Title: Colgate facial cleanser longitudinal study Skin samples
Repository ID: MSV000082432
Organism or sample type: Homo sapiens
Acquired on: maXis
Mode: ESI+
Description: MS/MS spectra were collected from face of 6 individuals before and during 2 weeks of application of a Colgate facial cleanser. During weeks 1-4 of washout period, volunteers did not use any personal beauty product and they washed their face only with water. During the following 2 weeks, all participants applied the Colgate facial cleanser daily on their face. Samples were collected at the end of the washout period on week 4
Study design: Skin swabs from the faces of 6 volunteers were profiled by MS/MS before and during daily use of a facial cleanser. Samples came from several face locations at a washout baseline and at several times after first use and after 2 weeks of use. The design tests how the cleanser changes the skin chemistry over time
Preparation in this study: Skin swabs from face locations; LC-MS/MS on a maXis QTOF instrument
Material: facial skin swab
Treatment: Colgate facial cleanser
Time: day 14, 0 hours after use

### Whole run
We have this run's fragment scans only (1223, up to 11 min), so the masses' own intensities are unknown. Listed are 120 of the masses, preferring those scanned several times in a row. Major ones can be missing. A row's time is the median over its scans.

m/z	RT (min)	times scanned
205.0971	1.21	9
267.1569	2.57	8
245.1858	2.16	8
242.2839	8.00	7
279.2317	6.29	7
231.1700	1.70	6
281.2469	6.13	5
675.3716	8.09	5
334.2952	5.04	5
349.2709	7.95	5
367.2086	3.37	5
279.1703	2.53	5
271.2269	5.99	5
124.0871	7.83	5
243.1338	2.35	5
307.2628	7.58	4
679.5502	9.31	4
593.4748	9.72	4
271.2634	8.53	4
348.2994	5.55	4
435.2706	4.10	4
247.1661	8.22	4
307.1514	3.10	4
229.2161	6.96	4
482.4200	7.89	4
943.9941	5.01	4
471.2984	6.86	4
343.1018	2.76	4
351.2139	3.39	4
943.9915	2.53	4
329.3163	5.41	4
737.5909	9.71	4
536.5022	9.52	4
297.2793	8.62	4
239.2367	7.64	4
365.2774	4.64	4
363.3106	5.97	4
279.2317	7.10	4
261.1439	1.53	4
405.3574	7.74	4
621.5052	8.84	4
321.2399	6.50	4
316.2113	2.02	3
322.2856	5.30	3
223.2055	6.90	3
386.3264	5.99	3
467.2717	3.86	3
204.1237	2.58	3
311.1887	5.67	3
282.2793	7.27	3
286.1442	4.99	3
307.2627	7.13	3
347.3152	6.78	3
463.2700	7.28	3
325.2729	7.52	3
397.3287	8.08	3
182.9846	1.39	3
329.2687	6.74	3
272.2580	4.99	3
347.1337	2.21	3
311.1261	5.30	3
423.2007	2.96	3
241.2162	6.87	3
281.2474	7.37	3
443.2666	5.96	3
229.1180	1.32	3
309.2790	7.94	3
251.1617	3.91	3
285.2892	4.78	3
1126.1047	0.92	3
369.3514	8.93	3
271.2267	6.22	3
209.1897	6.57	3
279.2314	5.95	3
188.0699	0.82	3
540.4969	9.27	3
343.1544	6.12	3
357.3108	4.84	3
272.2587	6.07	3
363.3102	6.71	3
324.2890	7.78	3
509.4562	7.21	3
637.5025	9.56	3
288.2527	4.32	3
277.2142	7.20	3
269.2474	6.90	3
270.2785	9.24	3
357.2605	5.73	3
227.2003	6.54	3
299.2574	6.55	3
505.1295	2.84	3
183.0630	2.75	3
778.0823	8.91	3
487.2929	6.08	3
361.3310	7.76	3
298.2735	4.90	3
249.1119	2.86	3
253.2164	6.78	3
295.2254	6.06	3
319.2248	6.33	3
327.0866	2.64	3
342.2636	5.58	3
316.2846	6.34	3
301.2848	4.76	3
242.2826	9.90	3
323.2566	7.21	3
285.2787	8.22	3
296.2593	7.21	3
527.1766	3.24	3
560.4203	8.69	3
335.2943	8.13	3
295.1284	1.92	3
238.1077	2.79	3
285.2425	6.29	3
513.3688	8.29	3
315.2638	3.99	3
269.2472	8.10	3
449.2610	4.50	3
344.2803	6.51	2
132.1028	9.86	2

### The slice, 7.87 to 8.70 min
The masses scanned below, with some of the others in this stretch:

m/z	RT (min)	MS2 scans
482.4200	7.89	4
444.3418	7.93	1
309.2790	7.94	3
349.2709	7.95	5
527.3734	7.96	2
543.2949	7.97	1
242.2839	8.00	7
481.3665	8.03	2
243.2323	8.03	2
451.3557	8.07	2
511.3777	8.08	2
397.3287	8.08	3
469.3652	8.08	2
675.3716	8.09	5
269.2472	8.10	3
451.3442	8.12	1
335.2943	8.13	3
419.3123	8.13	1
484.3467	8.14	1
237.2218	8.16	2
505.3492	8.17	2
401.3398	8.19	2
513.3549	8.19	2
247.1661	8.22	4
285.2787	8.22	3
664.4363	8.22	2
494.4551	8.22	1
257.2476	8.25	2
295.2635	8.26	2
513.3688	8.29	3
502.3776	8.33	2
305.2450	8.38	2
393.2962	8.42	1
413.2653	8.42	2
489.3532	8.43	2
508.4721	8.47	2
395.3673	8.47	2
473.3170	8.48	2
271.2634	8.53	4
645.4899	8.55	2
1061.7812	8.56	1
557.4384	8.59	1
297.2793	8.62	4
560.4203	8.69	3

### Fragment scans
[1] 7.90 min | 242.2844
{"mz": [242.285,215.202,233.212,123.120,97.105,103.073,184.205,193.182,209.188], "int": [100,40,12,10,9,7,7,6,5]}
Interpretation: The ion is C16H36N+. This scan alone may not settle the call.

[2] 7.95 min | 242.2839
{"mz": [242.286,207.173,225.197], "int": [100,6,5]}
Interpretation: Ion formula probably C16H36N+. This scan alone may not settle the call.

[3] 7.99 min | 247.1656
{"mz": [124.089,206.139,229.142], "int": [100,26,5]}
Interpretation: The ion is C12H19N6+. This scan alone may not settle the call. Much of the strong signal is not assigned to this ion.

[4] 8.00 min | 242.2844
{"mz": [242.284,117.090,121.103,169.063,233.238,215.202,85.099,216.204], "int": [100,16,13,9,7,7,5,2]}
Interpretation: The ion is C16H36N+. This scan alone may not settle the call.

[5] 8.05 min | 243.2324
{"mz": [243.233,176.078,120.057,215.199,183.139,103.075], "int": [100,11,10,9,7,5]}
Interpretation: Ion formula probably C15H31O2+.

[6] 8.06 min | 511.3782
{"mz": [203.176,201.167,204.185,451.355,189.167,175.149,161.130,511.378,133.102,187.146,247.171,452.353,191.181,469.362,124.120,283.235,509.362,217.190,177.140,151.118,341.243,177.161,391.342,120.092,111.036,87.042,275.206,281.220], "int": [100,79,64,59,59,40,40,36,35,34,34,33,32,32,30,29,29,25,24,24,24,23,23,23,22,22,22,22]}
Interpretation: The ion is C33H51O4+. Much of the strong signal is not assigned to this ion.

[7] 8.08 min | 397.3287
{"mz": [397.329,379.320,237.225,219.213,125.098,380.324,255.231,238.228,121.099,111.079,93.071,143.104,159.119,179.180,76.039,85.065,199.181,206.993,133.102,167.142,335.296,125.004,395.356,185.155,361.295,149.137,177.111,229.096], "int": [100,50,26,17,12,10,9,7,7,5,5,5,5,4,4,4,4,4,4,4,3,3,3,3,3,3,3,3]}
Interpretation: The ion is C24H45O4+. This scan alone may not settle the call.

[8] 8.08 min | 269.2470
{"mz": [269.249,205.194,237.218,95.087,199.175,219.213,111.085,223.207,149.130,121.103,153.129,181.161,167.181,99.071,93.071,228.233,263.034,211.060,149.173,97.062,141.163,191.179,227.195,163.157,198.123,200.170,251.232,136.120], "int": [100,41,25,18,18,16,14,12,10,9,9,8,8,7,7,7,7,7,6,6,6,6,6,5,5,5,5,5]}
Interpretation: Likely formula C17H32O2 ([M+H]+, ion C17H33O2+).

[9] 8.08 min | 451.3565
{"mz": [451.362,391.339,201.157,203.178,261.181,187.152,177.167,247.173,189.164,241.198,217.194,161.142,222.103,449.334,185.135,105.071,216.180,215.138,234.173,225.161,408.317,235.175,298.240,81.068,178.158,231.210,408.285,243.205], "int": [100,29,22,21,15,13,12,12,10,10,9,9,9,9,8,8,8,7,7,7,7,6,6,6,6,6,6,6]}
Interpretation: By mass alone: 105.071 C8H9+.

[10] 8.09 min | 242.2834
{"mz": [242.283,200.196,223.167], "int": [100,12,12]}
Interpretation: Ion formula probably C16H36N+.

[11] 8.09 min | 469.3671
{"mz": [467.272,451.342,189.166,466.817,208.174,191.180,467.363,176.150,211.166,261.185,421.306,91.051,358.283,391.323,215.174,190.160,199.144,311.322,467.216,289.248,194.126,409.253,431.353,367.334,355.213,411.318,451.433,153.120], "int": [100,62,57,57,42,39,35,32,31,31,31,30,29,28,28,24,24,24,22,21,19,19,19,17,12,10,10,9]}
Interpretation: The ion is C31H49O3+. This scan alone may not settle the call. Much of the strong signal is not assigned to this ion.

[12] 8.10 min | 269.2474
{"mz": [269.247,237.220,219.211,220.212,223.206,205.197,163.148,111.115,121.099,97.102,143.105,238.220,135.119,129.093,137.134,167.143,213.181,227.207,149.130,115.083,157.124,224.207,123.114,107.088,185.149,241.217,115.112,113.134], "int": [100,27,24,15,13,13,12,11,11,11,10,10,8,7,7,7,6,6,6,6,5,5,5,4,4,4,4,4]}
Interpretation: The ion is C17H33O2+.

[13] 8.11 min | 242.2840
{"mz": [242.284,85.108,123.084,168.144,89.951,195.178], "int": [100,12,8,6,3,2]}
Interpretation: The ion is C16H36N+.

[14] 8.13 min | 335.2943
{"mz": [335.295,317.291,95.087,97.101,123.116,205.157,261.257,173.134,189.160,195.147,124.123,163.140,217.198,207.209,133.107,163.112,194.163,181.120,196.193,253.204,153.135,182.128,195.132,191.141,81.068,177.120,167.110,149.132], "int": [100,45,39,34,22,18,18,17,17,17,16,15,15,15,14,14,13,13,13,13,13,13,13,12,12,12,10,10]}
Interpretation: Ion formula probably C22H39O2+.

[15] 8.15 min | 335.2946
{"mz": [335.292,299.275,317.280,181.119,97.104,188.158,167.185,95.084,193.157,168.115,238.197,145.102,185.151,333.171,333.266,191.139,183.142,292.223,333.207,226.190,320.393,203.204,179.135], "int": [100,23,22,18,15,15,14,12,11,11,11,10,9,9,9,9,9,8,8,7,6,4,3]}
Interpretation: The ion is C22H39O2+. This scan alone may not settle the call.

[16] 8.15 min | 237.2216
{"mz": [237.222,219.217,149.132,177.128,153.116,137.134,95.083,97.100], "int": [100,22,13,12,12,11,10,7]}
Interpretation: Ion formula probably C16H29O+.

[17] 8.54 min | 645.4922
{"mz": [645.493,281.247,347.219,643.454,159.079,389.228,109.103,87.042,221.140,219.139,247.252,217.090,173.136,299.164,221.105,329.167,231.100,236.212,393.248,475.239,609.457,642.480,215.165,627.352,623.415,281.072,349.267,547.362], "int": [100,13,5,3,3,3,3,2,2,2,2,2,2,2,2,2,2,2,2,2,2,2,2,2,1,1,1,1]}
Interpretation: Ion formula probably C34H70NaO9+. This ion alone may not settle the call.

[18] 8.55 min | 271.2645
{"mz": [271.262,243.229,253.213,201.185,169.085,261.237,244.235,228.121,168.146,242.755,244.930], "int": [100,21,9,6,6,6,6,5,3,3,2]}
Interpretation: The ion is C17H35O2+. This scan alone may not settle the call.

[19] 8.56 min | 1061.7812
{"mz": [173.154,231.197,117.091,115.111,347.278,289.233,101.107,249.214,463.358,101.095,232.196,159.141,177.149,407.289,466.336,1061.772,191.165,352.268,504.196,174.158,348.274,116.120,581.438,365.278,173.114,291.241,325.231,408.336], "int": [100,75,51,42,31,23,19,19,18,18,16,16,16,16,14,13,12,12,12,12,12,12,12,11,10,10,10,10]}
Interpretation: By mass alone: 173.154 C10H21O2+, 101.107 C5H13N2+.

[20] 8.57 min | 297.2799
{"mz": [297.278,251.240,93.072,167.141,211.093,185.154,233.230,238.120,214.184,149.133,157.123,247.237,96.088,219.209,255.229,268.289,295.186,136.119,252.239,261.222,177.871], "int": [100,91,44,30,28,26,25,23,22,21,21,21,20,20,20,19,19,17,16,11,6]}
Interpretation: Ion formula probably C19H37O2+. This scan alone may not settle the call. Much of the strong signal is not assigned to this ion.

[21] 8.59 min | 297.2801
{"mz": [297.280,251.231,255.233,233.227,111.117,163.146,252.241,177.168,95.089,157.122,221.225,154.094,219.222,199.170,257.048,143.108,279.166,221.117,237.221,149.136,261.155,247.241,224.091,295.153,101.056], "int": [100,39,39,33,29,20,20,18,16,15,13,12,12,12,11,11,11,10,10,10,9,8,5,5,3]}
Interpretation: The ion is C19H37O2+. This scan alone may not settle the call.

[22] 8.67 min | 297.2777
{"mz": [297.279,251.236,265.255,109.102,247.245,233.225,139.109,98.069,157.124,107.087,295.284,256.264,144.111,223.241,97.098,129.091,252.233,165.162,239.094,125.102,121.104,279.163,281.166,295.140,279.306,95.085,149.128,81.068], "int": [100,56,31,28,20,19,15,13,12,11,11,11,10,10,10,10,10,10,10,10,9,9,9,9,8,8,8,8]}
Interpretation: The ion is C19H37O2+.

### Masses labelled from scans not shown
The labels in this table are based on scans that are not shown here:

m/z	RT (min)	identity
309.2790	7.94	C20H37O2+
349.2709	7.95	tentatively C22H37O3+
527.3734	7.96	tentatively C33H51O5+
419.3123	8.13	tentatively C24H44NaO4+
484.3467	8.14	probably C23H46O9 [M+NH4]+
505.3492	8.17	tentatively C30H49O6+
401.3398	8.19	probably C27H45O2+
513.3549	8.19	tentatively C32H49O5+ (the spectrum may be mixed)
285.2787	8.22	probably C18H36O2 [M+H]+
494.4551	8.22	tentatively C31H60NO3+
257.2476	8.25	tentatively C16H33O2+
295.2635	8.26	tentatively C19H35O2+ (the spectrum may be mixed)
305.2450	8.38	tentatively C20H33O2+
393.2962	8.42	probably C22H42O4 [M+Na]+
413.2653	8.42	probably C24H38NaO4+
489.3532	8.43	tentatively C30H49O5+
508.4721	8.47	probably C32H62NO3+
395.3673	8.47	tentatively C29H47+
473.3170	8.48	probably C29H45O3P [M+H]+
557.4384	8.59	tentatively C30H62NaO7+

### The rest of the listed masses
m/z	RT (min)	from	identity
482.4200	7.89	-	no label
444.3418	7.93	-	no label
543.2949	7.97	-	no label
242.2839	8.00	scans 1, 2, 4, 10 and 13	probably C16H36N+
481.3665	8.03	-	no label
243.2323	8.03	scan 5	tentatively C15H31O2+
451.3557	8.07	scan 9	no label
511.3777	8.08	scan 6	probably C33H51O4+ (the spectrum may be mixed)
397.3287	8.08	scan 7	probably C24H45O4+
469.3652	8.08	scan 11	probably C31H49O3+ (the spectrum may be mixed)
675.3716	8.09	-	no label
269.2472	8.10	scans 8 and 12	probably C17H32O2 [M+H]+
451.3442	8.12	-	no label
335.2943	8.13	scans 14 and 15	tentatively C22H39O2+
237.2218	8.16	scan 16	tentatively C16H29O+
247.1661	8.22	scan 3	probably C12H19N6+ (the spectrum may be mixed)
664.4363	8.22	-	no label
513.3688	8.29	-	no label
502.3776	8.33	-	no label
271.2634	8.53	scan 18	probably C17H35O2+
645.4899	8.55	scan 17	tentatively C34H70NaO9+
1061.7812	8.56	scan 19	no label
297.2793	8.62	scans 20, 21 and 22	tentatively C19H37O2+ (the spectrum may be mixed)
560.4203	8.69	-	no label